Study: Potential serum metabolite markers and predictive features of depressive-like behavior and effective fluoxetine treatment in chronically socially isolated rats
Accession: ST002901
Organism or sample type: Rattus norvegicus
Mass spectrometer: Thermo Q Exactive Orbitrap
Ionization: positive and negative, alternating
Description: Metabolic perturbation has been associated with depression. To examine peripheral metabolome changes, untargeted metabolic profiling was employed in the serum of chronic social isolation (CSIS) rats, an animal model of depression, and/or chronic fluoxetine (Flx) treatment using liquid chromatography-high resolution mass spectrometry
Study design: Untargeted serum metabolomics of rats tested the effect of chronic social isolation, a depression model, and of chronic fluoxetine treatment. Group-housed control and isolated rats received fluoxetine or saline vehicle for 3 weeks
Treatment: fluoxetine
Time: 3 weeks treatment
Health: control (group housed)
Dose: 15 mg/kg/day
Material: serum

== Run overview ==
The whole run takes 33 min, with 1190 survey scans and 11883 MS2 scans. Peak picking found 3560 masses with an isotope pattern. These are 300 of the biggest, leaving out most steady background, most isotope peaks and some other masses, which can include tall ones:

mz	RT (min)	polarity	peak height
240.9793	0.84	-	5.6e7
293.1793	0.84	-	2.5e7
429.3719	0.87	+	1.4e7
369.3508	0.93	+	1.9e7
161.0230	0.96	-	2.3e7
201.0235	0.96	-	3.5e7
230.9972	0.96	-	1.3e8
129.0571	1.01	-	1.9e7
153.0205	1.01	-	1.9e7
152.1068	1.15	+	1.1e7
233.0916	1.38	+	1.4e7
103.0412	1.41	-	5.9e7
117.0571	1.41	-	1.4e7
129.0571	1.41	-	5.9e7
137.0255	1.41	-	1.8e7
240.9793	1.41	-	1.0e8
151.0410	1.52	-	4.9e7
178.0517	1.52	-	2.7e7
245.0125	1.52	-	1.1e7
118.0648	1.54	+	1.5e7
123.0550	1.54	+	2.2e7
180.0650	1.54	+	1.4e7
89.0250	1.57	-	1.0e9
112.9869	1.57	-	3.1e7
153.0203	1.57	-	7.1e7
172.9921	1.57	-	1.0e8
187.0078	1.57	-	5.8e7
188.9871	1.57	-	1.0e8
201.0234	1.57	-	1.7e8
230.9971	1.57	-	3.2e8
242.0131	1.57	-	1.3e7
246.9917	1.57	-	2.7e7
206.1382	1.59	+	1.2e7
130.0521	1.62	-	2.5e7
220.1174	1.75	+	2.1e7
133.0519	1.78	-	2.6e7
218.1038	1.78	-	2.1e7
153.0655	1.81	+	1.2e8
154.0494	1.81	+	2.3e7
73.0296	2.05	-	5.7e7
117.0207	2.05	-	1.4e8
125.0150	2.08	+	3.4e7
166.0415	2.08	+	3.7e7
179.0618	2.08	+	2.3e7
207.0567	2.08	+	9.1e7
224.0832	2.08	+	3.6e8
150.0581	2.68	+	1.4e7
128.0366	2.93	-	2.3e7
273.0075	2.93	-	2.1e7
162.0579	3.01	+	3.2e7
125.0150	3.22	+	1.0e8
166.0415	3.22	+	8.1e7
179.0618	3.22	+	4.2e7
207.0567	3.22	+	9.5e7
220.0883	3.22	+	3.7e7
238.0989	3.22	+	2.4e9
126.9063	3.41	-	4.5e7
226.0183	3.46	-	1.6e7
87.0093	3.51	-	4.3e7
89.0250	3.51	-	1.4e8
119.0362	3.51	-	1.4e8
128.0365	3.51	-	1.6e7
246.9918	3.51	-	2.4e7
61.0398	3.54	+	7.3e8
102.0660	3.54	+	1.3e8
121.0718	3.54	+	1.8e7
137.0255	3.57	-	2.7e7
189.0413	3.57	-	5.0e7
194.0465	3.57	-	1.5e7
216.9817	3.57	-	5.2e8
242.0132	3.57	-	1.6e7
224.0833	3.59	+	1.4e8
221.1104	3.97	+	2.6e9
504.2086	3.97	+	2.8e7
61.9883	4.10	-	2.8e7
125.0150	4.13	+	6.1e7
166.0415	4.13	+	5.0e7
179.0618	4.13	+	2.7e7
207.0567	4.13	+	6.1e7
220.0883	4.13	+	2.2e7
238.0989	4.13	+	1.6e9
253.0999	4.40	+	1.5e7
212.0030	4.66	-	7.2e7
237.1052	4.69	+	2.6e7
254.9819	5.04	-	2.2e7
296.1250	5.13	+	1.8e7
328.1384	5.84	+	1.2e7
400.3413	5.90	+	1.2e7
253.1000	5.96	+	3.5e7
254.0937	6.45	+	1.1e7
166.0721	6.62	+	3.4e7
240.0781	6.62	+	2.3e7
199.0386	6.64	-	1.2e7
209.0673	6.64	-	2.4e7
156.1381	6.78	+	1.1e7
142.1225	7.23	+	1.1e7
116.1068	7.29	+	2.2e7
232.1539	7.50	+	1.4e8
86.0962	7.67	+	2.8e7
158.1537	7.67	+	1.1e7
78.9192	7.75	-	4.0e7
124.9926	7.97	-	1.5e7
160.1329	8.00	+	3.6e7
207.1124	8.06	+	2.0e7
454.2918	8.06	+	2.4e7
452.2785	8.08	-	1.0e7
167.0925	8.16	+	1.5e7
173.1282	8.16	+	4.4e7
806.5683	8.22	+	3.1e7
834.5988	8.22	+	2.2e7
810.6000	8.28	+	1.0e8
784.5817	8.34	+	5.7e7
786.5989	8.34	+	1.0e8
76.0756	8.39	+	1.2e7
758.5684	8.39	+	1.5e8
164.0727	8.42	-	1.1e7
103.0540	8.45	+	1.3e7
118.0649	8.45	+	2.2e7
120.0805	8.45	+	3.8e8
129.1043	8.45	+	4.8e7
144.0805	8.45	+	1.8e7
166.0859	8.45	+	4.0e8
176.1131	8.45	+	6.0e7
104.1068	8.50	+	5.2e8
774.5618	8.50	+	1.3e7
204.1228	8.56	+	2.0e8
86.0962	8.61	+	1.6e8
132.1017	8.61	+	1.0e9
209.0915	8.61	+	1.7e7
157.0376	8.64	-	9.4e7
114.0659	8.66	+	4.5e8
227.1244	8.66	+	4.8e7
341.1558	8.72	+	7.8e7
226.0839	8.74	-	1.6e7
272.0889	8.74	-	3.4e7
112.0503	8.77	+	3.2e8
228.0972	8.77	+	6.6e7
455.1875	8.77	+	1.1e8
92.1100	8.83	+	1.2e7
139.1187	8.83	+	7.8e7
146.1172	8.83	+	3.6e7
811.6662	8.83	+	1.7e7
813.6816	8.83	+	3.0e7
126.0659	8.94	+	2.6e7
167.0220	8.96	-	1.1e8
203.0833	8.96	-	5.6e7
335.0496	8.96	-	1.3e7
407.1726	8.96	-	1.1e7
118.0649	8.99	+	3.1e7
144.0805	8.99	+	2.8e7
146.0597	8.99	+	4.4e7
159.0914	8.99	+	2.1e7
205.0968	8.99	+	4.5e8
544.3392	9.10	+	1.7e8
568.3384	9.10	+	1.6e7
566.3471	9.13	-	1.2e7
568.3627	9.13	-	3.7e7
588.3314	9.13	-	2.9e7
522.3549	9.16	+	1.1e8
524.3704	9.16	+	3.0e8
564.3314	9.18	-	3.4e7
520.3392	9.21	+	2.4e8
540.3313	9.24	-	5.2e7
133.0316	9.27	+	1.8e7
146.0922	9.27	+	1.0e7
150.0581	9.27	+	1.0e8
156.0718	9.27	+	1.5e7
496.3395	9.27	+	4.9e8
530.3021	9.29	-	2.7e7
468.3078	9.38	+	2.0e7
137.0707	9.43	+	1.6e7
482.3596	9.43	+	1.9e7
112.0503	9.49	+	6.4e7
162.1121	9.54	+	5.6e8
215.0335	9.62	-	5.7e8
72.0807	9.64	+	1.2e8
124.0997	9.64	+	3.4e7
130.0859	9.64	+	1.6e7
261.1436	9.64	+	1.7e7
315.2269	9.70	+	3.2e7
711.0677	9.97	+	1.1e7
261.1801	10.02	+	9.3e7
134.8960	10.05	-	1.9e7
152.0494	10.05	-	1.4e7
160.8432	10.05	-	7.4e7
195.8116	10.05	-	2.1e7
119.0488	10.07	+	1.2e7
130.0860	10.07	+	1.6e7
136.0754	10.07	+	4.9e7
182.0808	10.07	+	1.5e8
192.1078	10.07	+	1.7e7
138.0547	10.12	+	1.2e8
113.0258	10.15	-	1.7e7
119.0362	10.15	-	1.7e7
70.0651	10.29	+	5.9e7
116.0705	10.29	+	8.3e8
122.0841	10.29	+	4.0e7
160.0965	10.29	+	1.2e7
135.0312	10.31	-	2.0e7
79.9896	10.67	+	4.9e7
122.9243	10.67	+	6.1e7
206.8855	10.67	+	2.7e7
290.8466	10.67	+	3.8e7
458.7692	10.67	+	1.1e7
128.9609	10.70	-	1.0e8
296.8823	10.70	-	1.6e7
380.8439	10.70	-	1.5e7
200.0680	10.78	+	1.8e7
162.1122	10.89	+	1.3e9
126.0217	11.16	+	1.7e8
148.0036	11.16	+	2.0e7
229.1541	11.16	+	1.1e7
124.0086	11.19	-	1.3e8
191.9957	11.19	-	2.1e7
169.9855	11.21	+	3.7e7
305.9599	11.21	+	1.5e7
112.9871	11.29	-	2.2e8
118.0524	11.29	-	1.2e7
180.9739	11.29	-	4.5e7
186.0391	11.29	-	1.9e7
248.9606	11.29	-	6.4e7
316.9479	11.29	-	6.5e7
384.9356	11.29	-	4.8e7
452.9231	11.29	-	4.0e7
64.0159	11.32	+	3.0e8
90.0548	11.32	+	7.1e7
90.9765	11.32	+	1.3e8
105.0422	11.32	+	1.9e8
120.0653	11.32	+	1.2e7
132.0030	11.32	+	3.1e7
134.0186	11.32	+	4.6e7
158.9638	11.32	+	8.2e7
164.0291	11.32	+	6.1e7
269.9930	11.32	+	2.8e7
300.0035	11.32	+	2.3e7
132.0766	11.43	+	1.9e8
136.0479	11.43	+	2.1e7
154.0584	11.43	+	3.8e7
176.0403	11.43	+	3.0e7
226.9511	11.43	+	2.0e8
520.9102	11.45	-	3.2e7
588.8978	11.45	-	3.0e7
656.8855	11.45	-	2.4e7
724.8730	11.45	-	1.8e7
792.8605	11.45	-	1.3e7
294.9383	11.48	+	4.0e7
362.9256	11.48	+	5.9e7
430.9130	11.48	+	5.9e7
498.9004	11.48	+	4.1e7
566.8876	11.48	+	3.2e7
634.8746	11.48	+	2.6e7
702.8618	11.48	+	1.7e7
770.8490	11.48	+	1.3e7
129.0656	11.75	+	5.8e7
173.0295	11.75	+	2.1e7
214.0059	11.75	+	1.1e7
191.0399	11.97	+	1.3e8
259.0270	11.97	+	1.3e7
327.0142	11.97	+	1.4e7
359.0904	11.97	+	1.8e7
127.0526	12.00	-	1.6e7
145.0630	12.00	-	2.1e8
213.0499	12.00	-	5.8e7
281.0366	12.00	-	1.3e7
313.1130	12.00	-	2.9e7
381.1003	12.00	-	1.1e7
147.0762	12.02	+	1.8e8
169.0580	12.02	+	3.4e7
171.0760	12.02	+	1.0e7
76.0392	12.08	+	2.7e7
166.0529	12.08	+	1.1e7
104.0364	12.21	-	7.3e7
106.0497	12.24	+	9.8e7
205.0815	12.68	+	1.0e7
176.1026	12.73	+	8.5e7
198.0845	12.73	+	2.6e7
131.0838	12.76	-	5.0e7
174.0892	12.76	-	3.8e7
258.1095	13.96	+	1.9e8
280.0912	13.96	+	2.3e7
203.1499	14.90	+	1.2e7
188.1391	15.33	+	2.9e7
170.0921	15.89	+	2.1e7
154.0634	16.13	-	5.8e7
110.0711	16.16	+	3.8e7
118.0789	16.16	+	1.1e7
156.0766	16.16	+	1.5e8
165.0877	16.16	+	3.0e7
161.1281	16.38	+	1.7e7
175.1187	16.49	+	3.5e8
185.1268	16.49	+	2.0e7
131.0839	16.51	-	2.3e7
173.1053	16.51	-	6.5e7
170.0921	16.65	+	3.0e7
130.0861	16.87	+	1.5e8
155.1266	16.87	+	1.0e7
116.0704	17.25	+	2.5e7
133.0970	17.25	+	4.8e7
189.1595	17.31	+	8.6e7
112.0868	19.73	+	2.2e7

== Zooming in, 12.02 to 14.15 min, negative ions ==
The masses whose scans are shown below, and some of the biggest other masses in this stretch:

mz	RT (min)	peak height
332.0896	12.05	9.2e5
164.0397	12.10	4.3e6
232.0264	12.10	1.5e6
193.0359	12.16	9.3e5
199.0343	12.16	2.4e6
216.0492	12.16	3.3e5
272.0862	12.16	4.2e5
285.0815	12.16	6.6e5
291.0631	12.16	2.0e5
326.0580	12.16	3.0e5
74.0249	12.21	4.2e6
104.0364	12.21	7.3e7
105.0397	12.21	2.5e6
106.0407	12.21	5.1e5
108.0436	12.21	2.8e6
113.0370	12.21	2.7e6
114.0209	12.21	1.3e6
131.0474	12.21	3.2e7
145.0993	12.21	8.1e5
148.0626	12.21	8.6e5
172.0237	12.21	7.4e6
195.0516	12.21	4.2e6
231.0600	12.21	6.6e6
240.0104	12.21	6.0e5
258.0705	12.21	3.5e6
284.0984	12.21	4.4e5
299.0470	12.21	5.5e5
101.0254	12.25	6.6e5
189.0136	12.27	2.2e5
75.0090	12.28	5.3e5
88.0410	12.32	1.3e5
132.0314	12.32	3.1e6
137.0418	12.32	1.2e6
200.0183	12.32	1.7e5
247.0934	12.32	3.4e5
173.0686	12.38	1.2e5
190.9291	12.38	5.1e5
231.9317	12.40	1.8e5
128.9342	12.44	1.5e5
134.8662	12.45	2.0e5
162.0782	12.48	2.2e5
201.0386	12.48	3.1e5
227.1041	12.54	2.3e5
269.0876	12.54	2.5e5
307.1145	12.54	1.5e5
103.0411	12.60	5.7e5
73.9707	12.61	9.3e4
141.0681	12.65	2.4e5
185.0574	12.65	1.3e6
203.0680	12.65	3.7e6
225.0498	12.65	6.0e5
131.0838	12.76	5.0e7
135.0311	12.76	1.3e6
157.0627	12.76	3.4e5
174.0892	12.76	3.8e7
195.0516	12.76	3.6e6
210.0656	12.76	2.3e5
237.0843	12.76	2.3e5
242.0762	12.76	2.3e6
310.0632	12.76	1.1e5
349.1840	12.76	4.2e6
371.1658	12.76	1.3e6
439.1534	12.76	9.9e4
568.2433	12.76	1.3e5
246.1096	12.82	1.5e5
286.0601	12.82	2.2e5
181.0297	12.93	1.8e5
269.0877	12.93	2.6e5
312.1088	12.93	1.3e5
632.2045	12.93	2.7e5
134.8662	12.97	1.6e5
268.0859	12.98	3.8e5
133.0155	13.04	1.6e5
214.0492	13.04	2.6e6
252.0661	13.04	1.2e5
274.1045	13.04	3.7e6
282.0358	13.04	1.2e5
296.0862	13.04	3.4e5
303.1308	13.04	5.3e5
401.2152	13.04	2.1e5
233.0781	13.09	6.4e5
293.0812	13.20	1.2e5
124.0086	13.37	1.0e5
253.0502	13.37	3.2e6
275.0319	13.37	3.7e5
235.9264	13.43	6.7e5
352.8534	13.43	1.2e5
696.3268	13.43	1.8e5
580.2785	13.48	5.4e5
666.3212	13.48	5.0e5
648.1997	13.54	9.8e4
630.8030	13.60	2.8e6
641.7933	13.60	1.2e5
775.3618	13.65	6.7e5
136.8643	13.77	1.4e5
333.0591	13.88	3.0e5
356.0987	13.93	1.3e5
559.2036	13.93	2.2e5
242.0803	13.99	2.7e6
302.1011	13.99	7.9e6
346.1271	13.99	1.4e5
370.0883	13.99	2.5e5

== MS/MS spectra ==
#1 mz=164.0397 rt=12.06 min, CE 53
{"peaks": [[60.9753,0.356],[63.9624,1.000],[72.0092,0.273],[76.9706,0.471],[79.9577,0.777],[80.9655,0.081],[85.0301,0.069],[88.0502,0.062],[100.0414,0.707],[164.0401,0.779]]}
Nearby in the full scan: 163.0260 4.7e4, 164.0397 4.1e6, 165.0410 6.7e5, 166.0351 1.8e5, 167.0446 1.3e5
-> [M-H]- of C5H11NO3S; probably Methionine sulfoxide, C[S+]([O-])CCC(N)C(=O)O or a near isomer. (p = 0.73).
Ranked candidates for C5H11NO3S [M-H]-: Methionine sulfoxide, C[S+]([O-])CCC(N)C(=O)O: 0.40 | [(2R)-2-amino-2-carboxyethyl]-ethyl-oxidosulfanium, CC[S+]([O-])CC(N)C(=O)O: 0.07 | not listed: 0.53

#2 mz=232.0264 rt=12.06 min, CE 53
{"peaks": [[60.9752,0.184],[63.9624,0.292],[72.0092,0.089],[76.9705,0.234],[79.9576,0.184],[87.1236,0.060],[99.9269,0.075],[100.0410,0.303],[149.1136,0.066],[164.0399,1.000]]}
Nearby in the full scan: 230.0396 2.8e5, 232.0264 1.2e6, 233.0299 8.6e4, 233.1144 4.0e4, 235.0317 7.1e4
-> Appears at about the same time as scan 1, and together they fit one molecule, C5H11NO3S, as [M-H]- there and [M-H+HCOONa]- here. Tentatively Methionine sulfoxide, C[S+]([O-])CCC(N)C(=O)O or a related isomer (C5H11NO3S, [M-H+HCOONa]-). This ion alone may not settle the call. (p = 0.64)

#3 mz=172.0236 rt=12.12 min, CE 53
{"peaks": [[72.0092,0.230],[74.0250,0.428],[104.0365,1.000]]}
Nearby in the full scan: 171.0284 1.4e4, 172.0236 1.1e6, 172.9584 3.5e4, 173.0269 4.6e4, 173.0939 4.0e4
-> Unassigned.

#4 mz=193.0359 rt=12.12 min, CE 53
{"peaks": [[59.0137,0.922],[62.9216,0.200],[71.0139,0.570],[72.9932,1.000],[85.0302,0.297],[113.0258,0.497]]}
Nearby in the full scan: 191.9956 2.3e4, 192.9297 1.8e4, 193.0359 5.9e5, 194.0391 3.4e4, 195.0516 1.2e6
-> Tentatively 2,3,4,5-tetrahydroxy-6-oxohexanoic acid, O=CC(O)C(O)C(O)C(O)C(=O)O or a related isomer (C6H10O7, [M-H]-). (p = 0.65). Class: Organooxygen compounds.
Ranked candidates for C6H10O7 [M-H]-: 2,3,4,5-tetrahydroxy-6-oxohexanoic acid, O=CC(O)C(O)C(O)C(O)C(=O)O: 0.50 | Glucuronic acid, O=C(O)C1OC(O)C(O)C(O)C1O: 0.14 | not listed: 0.36

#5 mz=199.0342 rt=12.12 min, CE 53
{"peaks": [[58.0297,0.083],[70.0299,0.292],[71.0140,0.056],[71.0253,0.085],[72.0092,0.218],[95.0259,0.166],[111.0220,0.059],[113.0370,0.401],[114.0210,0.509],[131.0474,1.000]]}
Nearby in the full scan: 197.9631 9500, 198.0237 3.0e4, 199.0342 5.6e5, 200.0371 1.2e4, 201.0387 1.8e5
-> No confident match or formula.

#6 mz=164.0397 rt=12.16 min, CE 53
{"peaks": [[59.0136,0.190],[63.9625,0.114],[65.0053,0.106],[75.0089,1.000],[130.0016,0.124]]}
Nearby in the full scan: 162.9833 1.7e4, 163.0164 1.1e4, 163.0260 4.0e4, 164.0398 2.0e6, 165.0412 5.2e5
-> Unknown.

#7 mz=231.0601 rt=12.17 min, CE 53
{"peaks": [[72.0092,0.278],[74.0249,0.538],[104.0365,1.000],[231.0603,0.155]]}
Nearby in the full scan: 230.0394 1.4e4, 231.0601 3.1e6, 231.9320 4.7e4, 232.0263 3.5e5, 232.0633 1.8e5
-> Not annotated.

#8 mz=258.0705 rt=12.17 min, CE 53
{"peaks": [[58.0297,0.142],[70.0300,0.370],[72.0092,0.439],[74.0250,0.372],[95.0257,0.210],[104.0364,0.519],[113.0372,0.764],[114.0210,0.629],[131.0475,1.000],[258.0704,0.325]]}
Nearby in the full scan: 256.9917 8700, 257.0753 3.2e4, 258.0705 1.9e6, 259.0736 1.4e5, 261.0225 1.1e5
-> Unassigned.

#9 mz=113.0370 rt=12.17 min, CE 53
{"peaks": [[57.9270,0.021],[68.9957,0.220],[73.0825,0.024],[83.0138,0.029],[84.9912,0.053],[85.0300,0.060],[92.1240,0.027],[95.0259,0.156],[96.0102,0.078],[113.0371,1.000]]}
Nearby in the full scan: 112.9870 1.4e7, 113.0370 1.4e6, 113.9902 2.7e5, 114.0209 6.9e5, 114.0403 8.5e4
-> Losses from the precursor: NH3 to 96.0102, H2O to 95.0259. The spectrum may be mixed.

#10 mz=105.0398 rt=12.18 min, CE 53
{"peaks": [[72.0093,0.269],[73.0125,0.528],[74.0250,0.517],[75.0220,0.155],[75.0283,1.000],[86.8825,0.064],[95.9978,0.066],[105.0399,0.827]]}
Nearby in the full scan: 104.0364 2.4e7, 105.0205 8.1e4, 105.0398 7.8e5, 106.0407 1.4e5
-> Unknown.

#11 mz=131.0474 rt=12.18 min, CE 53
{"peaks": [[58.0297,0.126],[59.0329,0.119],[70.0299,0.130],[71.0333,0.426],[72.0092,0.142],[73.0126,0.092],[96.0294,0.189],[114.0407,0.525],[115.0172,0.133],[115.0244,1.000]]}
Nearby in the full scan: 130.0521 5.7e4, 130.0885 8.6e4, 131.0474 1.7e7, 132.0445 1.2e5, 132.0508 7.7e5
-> Unknown.

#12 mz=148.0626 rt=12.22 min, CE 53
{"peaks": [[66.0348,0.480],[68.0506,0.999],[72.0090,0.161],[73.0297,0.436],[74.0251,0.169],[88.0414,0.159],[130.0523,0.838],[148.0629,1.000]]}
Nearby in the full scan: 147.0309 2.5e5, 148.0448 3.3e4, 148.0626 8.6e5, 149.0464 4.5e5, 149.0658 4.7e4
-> Losses from the precursor: H2O to 130.0523, C2H4O2 to 88.0414.

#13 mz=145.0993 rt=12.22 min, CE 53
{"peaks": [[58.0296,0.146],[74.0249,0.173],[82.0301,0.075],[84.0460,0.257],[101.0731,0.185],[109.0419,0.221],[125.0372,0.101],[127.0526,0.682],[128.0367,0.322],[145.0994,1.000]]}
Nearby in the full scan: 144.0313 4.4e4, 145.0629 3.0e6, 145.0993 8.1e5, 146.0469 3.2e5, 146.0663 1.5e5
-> Unassigned. The spectrum may be mixed.

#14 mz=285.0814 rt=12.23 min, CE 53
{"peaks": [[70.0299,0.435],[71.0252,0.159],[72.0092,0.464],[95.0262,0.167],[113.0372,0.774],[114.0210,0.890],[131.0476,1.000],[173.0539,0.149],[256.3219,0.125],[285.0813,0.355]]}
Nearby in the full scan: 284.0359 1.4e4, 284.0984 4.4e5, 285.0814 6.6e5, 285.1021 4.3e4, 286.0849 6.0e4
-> Unknown.

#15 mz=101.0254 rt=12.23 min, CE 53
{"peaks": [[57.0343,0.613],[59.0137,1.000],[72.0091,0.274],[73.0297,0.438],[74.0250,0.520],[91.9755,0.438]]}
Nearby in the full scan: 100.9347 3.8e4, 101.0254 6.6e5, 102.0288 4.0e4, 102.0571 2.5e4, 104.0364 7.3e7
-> Ion formula probably C4H5O3-. (p = 0.72)

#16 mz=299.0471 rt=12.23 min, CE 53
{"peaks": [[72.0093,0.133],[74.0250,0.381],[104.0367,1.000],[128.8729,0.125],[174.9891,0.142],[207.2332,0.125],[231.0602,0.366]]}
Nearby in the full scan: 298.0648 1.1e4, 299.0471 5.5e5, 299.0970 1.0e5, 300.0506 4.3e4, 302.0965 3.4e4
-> No annotation.

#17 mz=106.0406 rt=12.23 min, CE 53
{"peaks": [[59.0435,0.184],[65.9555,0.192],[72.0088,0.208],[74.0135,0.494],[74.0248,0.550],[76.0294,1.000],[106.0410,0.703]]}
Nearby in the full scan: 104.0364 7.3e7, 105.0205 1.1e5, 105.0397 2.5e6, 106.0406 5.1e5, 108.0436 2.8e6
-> Losses from the precursor: CH2O to 76.0294.

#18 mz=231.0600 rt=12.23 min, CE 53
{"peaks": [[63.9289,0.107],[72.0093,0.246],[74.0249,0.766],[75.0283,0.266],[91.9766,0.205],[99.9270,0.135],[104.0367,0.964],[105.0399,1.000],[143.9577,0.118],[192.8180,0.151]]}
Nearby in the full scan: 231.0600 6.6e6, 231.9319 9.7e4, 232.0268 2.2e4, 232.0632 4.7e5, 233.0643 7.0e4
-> Unknown.

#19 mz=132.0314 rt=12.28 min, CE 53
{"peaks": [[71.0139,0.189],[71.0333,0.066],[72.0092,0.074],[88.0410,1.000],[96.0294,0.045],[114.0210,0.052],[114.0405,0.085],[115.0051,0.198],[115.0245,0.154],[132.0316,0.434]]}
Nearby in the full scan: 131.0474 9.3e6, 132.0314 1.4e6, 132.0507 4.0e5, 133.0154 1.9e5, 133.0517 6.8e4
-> Losses from the precursor: NH3 to 115.0051, CO2 to 88.0410.

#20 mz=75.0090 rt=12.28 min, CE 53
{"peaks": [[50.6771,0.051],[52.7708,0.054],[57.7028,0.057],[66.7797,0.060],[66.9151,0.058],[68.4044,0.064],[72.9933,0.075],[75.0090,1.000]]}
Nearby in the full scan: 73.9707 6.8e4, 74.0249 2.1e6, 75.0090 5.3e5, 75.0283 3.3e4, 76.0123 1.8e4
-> Ion C2H3O3-, likely [M-H]- of C2H4O3; structure open.

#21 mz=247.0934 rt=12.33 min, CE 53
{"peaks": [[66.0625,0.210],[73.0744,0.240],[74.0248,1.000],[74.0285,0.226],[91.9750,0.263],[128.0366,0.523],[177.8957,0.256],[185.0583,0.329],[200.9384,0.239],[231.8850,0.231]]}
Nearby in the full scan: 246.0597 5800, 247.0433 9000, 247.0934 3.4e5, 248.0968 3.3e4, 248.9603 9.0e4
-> Ion formula probably C9H15N2O6-. (p = 0.65).
Ranked candidates for C9H16N2O6 [M-H]-: gamma-glutamylthreonine, CC(O)C(NC(=O)CCC(N)C(=O)O)C(=O)O: 0.43 | Glu-Thr, CC(O)C(NC(=O)C(N)CCC(=O)O)C(=O)O: 0.06 | not listed: 0.51

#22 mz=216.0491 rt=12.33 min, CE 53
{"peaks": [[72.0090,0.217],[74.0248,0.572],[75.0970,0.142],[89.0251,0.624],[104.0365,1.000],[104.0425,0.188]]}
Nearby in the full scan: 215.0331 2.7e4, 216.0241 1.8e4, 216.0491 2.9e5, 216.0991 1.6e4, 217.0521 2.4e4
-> No annotation.

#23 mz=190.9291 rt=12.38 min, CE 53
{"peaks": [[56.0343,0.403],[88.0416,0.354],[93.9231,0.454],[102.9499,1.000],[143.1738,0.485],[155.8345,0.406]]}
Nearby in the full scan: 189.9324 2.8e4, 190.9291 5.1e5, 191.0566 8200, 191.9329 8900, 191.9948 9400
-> Reads as inorganic or metal-containing ion. This scan alone may not settle the call. (p = 0.78)

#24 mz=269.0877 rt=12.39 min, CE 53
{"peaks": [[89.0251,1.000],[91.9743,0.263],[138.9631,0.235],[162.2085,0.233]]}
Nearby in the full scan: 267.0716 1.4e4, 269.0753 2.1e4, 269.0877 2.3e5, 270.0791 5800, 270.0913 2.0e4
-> Losses from the precursor: C6H12O6 to 89.0251. Ion formula probably C9H17O9-. This scan alone may not settle the call. (p = 0.80)

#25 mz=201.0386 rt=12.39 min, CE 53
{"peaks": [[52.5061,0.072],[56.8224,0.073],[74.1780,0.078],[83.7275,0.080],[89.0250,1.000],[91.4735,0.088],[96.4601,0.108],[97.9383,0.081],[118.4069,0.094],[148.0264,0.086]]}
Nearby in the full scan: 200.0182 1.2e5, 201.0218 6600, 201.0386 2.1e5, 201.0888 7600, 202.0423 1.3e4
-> Ion formula probably C7H6N4NaO2-. This ion alone may not settle the call. (p = 0.67)

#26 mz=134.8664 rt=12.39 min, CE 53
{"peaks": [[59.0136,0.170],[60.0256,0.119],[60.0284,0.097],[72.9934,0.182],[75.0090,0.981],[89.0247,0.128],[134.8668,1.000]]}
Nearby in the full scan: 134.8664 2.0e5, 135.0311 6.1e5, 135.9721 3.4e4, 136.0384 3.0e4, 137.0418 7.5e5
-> No annotation. The spectrum may be mixed.

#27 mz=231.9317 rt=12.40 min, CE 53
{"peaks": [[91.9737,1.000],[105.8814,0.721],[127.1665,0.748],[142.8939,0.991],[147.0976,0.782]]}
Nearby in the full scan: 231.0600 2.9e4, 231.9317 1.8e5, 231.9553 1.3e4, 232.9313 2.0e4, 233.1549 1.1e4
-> Reads as inorganic or metal-containing ion. (p = 0.65)

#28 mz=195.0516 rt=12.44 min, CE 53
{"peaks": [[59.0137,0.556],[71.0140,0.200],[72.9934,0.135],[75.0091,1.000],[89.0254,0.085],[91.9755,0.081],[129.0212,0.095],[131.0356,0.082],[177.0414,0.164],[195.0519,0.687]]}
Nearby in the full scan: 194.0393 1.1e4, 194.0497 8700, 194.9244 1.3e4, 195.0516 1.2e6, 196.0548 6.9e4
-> Losses from the precursor: H2O to 177.0414. Tentatively Gluconic acid, O=C(O)C(O)C(O)C(O)C(O)CO or a related isomer (C6H12O7, [M-H]-). (p = 0.69).
Ranked candidates for C6H12O7 [M-H]-: Gluconic acid, O=C(O)C(O)C(O)C(O)C(O)CO: 0.48 | 6-(hydroxymethyl)oxane-2,2,3,4,5-pentol, OCC1OC(O)(O)C(O)C(O)C1O: 0.06 | 2-[(1R)-1,2-dihydroxyethoxy]-3,4-dihydroxybutanoic acid, O=C(O)C(OC(O)CO)C(O)CO: 0.05 | 2-hydroperoxy-6-(hydroxymethyl)oxane-3,4,5-triol, OCC1OC(OO)C(O)C(O)C1O: 0.04 | not listed: 0.37

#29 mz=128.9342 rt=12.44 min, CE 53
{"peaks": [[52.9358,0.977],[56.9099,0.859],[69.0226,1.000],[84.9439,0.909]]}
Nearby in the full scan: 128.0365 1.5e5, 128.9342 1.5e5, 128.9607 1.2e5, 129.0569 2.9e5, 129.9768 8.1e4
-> Reads as inorganic or metal-containing ion. (p = 0.65) The spectrum may be mixed.

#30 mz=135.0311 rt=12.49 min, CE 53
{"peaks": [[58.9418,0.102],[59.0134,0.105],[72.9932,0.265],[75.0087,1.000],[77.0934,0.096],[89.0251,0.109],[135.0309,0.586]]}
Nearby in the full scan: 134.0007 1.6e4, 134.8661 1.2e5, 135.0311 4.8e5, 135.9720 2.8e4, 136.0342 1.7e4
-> Losses from the precursor: CH2O2 to 89.0251.

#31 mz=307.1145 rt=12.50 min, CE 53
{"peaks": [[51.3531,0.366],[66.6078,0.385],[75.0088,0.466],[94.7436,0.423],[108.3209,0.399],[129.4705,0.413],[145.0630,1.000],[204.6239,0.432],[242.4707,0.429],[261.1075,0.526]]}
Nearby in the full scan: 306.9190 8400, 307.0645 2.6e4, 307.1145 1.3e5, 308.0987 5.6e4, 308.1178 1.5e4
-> Losses from the precursor: C6H10O5 to 145.0630. Ion formula probably C11H19N2O8-. Some main peaks are unassigned, so the spectrum may be mixed.

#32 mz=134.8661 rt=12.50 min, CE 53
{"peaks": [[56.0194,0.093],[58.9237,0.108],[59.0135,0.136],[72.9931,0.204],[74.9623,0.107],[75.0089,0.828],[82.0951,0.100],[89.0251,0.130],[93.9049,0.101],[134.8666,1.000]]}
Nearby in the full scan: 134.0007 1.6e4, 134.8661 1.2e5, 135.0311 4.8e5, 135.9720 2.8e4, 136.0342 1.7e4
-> Unknown. The spectrum may be mixed.

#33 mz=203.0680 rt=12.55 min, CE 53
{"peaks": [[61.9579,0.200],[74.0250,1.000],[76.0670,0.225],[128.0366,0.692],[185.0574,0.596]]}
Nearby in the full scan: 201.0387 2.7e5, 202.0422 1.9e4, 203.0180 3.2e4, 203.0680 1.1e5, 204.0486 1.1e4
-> Losses from the precursor: H2O to 185.0574, C2H5NO2 to 128.0366, C5H7NO3 to 74.0250. Ion formula probably C7H11N2O5-. (p = 0.88)

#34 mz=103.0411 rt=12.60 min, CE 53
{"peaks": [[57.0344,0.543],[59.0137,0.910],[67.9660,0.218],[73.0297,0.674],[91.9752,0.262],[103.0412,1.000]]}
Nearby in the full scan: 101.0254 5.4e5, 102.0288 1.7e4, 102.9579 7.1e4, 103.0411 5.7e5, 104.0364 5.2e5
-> No annotation.

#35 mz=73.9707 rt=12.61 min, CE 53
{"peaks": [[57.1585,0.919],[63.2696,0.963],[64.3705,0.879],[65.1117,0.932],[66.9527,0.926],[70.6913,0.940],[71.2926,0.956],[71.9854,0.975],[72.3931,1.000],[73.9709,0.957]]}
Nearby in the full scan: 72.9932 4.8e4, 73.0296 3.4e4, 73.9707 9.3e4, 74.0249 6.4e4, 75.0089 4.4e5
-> Reads as inorganic or metal-containing ion. (p = 0.65)

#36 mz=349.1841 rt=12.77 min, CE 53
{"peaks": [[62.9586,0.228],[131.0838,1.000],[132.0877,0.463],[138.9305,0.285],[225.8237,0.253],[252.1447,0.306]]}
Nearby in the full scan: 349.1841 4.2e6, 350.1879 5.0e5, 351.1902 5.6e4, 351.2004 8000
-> Ion formula C12H25N6O6-; adduct and structure open. This scan alone may not settle the call. (p = 0.97)

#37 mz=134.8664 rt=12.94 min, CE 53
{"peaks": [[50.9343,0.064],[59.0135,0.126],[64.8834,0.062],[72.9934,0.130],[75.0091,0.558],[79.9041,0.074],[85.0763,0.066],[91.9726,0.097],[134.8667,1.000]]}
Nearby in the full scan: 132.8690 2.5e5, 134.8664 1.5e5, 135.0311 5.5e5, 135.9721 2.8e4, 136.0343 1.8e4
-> Unassigned. The spectrum may be mixed.

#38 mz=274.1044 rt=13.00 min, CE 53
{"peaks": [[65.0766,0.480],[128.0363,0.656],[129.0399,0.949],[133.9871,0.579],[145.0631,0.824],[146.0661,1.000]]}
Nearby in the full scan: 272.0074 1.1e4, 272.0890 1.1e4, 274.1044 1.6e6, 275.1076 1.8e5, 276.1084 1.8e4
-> Losses from the precursor: C5H7NO3 to 145.0631. Ion formula C10H16N3O6-; adduct and structure open.

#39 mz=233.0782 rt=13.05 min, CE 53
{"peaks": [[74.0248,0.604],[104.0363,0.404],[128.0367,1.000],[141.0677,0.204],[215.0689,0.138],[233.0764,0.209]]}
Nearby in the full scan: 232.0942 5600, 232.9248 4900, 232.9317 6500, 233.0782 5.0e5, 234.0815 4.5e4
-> Ion formula C8H13N2O6-; adduct and structure open. (p = 0.99)

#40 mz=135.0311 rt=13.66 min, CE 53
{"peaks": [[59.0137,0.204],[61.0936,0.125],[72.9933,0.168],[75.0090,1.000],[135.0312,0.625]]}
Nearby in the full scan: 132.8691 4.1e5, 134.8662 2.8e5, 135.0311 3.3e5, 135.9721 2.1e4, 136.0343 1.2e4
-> Ion formula probably C5H3N4O-. This scan alone may not settle the call.

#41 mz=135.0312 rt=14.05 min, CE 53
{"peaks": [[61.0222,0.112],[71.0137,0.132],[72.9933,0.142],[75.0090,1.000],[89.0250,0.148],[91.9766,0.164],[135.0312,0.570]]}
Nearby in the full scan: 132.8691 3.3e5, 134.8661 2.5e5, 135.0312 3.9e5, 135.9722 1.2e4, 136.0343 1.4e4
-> Ion formula probably C5H3N4O-. This ion alone may not settle the call.

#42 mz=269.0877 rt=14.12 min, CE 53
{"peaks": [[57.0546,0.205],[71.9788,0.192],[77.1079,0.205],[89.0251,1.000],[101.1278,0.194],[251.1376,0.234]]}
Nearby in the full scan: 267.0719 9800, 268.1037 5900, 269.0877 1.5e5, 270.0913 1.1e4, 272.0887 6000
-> Losses from the precursor: C6H12O6 to 89.0251. Tentative formulas, best first: C9H17O9-, score 0.18.

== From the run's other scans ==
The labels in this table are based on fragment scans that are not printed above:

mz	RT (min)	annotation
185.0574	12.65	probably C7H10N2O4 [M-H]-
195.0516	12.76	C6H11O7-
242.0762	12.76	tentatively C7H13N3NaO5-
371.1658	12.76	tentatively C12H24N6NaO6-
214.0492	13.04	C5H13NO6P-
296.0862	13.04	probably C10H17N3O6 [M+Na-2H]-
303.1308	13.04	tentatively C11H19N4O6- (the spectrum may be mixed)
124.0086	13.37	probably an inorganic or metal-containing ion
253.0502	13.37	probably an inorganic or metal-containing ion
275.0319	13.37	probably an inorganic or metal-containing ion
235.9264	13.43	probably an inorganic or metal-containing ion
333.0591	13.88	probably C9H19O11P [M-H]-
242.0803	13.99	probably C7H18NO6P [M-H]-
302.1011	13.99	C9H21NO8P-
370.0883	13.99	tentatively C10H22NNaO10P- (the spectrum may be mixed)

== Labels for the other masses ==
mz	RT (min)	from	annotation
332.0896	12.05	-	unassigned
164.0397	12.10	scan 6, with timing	probably [M-H]- of the molecule that gives 232.0264 (tentatively Methionine sulfoxide or an isomer)
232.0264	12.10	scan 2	tentatively Methionine sulfoxide or an isomer, C5H11NO3S [M-H+HCOONa]-
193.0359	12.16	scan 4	tentatively 2,3,4,5-tetrahydroxy-6-oxohexanoic acid or an isomer, C6H10O7 [M-H]-
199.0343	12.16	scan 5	unassigned
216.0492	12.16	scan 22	unassigned
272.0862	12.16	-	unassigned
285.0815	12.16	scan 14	unassigned
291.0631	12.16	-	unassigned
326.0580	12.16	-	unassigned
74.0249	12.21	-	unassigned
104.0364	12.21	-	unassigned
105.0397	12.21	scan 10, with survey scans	probably an isotope peak of 104.0364
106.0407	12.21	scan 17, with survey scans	probably an isotope peak of 104.0364
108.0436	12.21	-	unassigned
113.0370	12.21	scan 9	unassigned
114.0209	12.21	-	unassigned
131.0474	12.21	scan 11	unassigned
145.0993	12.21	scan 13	unassigned
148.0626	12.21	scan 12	unassigned
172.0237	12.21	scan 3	unassigned
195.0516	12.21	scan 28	tentatively Gluconic acid or an isomer, C6H12O7 [M-H]-
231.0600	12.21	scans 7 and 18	unassigned
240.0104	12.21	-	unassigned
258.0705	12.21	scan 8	unassigned
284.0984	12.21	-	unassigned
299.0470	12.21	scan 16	unassigned
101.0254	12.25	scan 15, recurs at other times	tentatively C4H5O3- (perhaps background, or a peak's tail)
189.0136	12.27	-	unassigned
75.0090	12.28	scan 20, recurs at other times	probably C2H4O3 [M-H]- (perhaps background, or a peak's tail)
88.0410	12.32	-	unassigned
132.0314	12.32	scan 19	unassigned
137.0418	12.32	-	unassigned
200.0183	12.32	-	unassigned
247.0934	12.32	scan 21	tentatively C9H15N2O6-
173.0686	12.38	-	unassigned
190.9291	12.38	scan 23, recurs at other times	probably an inorganic or metal-containing ion (perhaps background, or a peak's tail)
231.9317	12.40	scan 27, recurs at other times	probably an inorganic or metal-containing ion (perhaps background, or a peak's tail)
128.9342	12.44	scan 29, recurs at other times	probably an inorganic or metal-containing ion (perhaps background, or a peak's tail)
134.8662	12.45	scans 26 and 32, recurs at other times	unassigned (perhaps background, or a peak's tail)
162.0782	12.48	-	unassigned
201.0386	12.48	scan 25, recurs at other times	tentatively C7H6N4NaO2- (perhaps background, or a peak's tail)
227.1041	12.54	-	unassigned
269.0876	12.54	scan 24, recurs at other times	tentatively C9H17O9- (perhaps background, or a peak's tail)
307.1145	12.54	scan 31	tentatively C11H19N2O8- (the spectrum may be mixed)
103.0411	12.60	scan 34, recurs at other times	unassigned (perhaps background, or a peak's tail)
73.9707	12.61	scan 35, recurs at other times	probably an inorganic or metal-containing ion (perhaps background, or a peak's tail)
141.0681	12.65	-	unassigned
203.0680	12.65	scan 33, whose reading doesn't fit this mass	unassigned
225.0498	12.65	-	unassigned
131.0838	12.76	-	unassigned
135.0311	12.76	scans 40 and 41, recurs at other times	tentatively C5H3N4O- (perhaps background, or a peak's tail)
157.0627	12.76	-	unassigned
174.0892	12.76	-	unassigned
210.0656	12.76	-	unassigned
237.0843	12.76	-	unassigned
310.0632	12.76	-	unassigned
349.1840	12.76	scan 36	probably C12H25N6O6-
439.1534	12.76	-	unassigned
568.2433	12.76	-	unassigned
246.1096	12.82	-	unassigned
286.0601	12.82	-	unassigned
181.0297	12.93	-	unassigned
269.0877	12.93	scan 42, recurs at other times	unassigned (perhaps background, or a peak's tail)
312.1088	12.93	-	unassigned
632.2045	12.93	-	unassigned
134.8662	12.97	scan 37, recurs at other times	unassigned (perhaps background, or a peak's tail)
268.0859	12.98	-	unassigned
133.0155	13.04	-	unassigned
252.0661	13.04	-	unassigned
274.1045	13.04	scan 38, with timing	probably [M-H]- of the molecule that gives 296.0862 (C10H17N3O6)
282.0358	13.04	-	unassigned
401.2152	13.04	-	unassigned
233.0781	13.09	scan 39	C8H13N2O6-
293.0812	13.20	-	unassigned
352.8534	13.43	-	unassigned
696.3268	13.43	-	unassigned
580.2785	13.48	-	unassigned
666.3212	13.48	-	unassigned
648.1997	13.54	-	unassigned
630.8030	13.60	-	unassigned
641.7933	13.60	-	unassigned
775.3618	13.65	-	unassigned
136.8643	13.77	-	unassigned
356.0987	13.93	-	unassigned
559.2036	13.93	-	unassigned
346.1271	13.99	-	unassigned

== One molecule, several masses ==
- At 12.10 min, 2 masses probably come from one molecule, tentatively Methionine sulfoxide or an isomer (C5H11NO3S): 232.0264 [M-H+HCOONa]- and 164.0397 [M-H]-.
- At 13.04 min, 2 masses probably come from one molecule, C10H17N3O6: 296.0862 [M+Na-2H]- and 274.1045 [M-H]-.